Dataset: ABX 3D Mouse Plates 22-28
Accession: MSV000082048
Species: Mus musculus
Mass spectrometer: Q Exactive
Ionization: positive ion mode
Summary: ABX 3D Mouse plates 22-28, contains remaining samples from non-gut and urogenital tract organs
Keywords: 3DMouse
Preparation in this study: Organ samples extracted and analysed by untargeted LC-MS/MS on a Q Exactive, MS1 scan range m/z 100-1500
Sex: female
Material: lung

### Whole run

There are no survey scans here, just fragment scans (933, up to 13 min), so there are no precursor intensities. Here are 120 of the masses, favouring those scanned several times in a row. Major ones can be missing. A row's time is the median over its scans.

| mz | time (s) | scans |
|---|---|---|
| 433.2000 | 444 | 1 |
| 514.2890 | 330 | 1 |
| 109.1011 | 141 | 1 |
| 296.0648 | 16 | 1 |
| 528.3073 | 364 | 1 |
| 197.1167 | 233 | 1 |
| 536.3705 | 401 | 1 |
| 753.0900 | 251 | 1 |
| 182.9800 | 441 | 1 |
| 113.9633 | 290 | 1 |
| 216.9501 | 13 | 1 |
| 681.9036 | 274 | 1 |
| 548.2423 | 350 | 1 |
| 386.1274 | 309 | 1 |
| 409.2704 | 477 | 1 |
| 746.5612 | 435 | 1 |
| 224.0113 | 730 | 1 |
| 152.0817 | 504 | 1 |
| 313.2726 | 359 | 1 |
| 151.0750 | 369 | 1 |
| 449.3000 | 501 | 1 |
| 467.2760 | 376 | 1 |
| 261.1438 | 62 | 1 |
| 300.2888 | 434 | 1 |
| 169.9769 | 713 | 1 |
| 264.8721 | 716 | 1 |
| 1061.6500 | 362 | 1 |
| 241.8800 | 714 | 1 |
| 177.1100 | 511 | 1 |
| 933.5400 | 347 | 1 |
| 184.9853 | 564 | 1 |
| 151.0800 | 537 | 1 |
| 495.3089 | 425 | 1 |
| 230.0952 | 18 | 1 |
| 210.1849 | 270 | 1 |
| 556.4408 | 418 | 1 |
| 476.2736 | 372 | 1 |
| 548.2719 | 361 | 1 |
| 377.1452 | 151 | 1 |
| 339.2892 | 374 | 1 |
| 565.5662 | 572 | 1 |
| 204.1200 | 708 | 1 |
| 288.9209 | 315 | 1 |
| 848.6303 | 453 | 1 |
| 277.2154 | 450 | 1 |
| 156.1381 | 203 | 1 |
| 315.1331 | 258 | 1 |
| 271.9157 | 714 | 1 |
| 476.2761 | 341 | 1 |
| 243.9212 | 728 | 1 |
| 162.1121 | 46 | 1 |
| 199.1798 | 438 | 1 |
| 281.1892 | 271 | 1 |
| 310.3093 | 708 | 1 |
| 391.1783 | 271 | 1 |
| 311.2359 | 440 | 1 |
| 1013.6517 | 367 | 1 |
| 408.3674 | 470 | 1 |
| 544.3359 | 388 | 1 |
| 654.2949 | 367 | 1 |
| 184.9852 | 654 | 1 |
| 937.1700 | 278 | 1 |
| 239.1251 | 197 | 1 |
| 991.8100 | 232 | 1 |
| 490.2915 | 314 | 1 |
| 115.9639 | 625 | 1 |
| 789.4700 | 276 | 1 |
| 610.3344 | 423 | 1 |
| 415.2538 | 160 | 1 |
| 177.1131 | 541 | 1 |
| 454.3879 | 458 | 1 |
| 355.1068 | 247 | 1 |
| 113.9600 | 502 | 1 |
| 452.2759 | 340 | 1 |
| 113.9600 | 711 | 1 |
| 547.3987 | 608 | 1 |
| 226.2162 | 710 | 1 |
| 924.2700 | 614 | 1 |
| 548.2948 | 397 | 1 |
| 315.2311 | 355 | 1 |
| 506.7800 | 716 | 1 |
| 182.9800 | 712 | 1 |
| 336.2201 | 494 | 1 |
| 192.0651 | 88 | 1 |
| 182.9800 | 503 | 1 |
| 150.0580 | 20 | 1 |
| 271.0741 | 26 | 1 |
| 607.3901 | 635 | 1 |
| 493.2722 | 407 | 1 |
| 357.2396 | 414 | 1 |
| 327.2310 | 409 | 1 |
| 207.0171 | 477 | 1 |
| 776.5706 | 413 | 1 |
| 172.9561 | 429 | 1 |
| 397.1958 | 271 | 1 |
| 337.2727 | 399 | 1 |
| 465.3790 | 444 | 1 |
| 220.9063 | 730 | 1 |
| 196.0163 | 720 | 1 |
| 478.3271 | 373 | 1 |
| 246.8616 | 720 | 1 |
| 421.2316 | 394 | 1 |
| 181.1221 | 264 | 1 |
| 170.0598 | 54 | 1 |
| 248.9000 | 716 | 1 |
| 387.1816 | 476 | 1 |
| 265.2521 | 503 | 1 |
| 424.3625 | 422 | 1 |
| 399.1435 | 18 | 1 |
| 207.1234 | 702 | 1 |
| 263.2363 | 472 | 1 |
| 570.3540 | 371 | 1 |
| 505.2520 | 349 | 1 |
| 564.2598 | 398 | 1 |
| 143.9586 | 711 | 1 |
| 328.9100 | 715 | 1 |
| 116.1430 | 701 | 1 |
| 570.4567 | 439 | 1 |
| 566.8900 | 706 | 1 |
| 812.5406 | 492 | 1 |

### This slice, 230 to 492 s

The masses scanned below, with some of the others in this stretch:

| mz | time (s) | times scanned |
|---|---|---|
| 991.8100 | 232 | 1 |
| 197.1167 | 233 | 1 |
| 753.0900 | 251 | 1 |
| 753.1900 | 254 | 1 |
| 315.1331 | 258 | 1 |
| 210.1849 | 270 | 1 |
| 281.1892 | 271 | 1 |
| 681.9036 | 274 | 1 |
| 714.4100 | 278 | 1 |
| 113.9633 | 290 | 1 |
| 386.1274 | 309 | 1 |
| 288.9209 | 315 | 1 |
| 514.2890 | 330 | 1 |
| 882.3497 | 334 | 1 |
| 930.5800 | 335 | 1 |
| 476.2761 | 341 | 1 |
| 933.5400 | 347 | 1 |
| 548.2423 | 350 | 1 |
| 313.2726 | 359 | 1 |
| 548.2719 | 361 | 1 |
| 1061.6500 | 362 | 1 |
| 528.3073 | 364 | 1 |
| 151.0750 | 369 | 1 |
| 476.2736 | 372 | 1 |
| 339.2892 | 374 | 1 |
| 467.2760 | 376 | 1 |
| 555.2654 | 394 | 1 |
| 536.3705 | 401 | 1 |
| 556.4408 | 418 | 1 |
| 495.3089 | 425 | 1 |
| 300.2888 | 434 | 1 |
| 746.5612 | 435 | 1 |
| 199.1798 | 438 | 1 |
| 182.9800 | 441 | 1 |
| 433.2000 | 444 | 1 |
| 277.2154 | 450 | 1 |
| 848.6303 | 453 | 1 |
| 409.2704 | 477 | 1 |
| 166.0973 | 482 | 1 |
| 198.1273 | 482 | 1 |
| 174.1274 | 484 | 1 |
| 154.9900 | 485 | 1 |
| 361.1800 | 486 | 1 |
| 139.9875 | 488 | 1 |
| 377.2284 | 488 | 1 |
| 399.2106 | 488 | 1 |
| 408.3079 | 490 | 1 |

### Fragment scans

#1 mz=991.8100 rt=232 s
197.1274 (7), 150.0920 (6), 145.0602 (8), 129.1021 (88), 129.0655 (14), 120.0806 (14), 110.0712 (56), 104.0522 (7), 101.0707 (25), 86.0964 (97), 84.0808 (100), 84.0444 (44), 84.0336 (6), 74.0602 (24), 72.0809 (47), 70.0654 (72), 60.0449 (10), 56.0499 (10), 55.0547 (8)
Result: Low-mass fragments fit 145.0602 C5H9N2O3+, 129.1021 C6H13N2O+, 129.0655 C5H9N2O2+, 120.0806 C8H10N+, 110.0712 C5H8N3+, 101.0707 C4H9N2O+, 86.0964 C5H12N+, 84.0808 C5H10N+, 84.0444 C4H6NO+, 74.0602 C3H8NO+, 72.0809 C4H10N+, 70.0654 C4H8N+, 60.0449 C2H6NO+, 56.0499 C3H6N+, 55.0547 C4H7+.

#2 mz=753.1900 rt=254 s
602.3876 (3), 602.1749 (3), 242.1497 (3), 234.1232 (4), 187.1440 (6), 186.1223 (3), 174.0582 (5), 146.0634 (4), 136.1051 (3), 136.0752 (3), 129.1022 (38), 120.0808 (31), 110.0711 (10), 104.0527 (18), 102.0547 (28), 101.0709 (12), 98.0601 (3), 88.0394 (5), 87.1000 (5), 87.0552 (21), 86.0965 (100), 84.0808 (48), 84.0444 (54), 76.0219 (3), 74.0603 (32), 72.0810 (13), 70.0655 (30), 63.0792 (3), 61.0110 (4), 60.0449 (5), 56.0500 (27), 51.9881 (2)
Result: Low-mass fragments fit 129.1022 C6H13N2O+, 120.0808 C8H10N+, 110.0711 C5H8N3+, 102.0547 C4H8NO2+, 101.0709 C4H9N2O+, 88.0394 C3H6NO2+, 87.0552 C3H7N2O+, 86.0965 C5H12N+, 84.0808 C5H10N+, 84.0444 C4H6NO+, 74.0603 C3H8NO+, 72.0810 C4H10N+, 70.0655 C4H8N+, 60.0449 C2H6NO+, 56.0500 C3H6N+.

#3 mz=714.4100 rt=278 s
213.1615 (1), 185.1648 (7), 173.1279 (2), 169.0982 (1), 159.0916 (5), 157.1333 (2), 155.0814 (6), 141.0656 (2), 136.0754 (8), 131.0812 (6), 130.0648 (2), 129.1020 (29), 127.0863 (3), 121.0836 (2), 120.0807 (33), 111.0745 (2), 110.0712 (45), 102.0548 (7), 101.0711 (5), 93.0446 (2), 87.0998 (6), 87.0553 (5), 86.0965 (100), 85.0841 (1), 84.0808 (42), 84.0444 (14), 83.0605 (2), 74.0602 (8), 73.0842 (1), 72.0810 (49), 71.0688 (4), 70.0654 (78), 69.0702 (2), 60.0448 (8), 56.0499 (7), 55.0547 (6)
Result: Low-mass fragments fit 155.0814 C7H11N2O2+, 136.0754 C8H10NO+, 131.0812 C5H11N2O2+, 129.1020 C6H13N2O+, 120.0807 C8H10N+, 110.0712 C5H8N3+, 102.0548 C4H8NO2+, 86.0965 C5H12N+, 84.0808 C5H10N+, 84.0444 C4H6NO+, 74.0602 C3H8NO+, 72.0810 C4H10N+, 70.0654 C4H8N+, 60.0448 C2H6NO+, 56.0499 C3H6N+, 55.0547 C4H7+. Tentative formulas, best first: C42H56N3O7+, score 0.09.

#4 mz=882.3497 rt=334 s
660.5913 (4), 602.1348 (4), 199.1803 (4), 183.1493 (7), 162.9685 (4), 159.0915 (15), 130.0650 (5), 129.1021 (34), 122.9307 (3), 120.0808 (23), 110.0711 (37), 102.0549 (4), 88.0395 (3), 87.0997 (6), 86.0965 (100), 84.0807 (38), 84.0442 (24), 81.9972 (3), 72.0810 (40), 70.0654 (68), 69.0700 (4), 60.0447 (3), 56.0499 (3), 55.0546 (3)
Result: Low-mass fragments fit 159.0915 C10H11N2+, 129.1021 C6H13N2O+, 120.0808 C8H10N+, 110.0711 C5H8N3+, 86.0965 C5H12N+, 84.0807 C5H10N+, 84.0442 C4H6NO+, 72.0810 C4H10N+, 70.0654 C4H8N+.

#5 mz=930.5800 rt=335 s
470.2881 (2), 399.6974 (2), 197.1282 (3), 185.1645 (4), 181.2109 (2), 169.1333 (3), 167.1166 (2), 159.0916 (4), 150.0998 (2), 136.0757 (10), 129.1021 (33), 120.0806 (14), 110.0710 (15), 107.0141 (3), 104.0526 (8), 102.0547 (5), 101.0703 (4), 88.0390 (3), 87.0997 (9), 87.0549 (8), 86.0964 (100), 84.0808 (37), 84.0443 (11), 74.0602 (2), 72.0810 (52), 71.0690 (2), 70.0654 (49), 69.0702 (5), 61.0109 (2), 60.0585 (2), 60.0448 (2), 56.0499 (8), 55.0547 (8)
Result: Low-mass fragments fit 136.0757 C8H10NO+, 129.1021 C6H13N2O+, 120.0806 C8H10N+, 110.0710 C5H8N3+, 102.0547 C4H8NO2+, 87.0549 C3H7N2O+, 86.0964 C5H12N+, 84.0808 C5H10N+, 84.0443 C4H6NO+, 72.0810 C4H10N+, 70.0654 C4H8N+, 69.0702 C5H9+, 56.0499 C3H6N+, 55.0547 C4H7+.

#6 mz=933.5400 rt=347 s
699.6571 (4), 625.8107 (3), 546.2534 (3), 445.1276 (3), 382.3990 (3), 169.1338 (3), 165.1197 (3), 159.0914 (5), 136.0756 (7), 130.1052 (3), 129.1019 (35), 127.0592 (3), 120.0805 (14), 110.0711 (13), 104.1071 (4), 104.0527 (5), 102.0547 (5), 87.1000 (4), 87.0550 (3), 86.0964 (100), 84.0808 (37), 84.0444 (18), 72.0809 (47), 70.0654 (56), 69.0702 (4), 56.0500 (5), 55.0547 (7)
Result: Low-mass fragments fit 159.0914 C10H11N2+, 136.0756 C8H10NO+, 129.1019 C6H13N2O+, 120.0805 C8H10N+, 110.0711 C5H8N3+, 102.0547 C4H8NO2+, 86.0964 C5H12N+, 84.0808 C5H10N+, 84.0444 C4H6NO+, 72.0809 C4H10N+, 70.0654 C4H8N+, 55.0547 C4H7+.

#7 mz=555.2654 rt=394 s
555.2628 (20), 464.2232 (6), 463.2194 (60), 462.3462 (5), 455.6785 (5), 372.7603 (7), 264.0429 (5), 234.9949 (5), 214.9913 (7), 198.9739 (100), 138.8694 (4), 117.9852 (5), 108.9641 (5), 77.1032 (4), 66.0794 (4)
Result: Best ion formula, uncertain: C26H45NaO9P+. Another ion of the same compound would help confirm this. Some main peaks are unassigned, so the spectrum may be mixed.

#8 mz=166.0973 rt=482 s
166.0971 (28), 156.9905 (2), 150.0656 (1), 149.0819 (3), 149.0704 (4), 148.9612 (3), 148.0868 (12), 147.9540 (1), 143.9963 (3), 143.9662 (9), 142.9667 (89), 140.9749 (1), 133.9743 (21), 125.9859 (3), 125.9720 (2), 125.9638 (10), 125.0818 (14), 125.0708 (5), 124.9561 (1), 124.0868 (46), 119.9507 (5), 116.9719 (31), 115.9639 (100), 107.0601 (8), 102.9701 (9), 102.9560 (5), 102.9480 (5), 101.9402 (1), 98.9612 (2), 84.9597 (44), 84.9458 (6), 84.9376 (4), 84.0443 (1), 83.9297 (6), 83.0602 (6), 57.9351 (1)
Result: Likely formula C8H11N3O ([M+H]+, ion C8H12N3O+). Some main peaks are unassigned, so the spectrum may be mixed.

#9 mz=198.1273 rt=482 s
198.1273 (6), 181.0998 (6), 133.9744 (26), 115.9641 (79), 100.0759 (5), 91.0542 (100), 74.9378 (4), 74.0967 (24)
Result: Ion formula C14H16N+; adduct and structure open.

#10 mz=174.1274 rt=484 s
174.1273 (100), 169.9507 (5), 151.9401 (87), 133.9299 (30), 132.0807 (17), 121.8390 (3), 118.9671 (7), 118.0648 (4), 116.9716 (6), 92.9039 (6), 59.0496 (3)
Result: Ion formula C12H16N+; adduct and structure open. This scan alone may not settle the call.

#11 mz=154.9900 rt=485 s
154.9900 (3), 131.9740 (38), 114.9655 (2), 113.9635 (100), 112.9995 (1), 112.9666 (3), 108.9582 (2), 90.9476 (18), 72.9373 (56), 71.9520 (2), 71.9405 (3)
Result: Likely inorganic or metal-containing ion.

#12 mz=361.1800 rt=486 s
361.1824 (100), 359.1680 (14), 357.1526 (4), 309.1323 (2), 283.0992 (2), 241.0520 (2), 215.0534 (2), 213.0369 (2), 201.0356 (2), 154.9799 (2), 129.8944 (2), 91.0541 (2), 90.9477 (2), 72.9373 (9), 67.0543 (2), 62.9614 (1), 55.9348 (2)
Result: Best ion formula, uncertain: C19H30NaO3S+. Another ion of the same compound would help confirm this.

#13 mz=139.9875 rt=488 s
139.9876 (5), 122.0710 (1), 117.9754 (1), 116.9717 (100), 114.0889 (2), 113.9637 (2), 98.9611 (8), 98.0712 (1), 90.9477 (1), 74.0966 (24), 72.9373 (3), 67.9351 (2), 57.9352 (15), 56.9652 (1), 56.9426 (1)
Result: Reads as nickel adduct ion (NiC4H6N2+).

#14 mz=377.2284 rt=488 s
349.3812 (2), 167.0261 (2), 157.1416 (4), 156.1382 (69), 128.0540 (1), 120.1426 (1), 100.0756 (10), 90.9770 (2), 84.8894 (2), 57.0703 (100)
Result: Low-mass fragments fit 156.1382 C9H18NO+, 100.0756 C5H10NO+, 57.0703 C4H9+. Tentative formulas, best first: C17H33N2O7+, score 0.10.

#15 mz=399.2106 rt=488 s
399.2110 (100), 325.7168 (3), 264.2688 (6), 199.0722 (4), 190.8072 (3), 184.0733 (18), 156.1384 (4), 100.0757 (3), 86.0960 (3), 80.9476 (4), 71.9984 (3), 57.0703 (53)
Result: Low-mass fragments fit 156.1384 C9H18NO+, 100.0757 C5H10NO+, 86.0960 C5H12N+, 57.0703 C4H9+.

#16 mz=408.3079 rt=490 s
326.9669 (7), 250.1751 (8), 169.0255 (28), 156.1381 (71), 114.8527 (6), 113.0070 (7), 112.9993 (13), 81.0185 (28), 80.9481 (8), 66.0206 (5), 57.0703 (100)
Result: Low-mass fragments fit 156.1381 C9H18NO+, 57.0703 C4H9+.

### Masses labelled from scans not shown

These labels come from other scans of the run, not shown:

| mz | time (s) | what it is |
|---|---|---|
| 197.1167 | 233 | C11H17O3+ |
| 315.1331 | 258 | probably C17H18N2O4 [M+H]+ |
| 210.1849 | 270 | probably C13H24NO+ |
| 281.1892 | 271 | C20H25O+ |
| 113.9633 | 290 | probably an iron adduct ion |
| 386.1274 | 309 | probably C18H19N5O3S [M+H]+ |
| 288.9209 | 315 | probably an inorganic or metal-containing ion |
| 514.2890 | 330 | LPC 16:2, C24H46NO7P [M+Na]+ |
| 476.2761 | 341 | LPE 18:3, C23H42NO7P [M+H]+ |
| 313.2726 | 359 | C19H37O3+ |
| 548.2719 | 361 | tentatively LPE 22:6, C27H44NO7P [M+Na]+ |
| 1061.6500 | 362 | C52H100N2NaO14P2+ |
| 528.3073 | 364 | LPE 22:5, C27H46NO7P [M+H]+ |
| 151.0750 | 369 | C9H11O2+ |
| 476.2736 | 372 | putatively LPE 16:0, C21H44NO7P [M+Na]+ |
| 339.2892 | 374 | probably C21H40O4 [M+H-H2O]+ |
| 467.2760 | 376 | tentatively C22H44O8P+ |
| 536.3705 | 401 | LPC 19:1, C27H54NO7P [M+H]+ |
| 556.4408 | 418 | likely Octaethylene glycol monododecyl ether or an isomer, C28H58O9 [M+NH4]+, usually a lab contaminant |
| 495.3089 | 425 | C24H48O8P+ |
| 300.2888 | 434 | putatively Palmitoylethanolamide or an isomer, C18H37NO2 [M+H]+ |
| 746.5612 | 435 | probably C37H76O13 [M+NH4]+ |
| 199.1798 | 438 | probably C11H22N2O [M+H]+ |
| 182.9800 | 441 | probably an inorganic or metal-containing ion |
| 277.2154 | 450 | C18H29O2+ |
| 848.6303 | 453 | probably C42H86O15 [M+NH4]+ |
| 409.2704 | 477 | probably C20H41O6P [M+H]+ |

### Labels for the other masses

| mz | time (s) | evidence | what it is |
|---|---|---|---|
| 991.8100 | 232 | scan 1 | unknown |
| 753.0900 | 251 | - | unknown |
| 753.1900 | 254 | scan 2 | unknown |
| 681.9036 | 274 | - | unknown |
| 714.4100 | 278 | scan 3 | unknown |
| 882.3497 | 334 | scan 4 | unknown |
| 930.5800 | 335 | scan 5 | unknown |
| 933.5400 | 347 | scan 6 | unknown |
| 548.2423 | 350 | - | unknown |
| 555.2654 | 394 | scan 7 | tentatively C26H45NaO9P+ (the spectrum may be mixed) |
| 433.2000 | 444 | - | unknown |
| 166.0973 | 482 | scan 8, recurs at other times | probably C8H11N3O [M+H]+ (the spectrum may be mixed) (perhaps background, or a peak's tail) |
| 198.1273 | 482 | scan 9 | probably C14H16N+ |
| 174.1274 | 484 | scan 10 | probably C12H16N+ |
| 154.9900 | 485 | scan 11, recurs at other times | probably an inorganic or metal-containing ion (perhaps background, or a peak's tail) |
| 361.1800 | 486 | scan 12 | tentatively C19H30NaO3S+ |
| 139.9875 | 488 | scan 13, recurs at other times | probably a nickel adduct ion (perhaps background, or a peak's tail) |
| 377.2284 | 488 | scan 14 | unknown |
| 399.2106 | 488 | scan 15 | unknown |
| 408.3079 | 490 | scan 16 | unknown |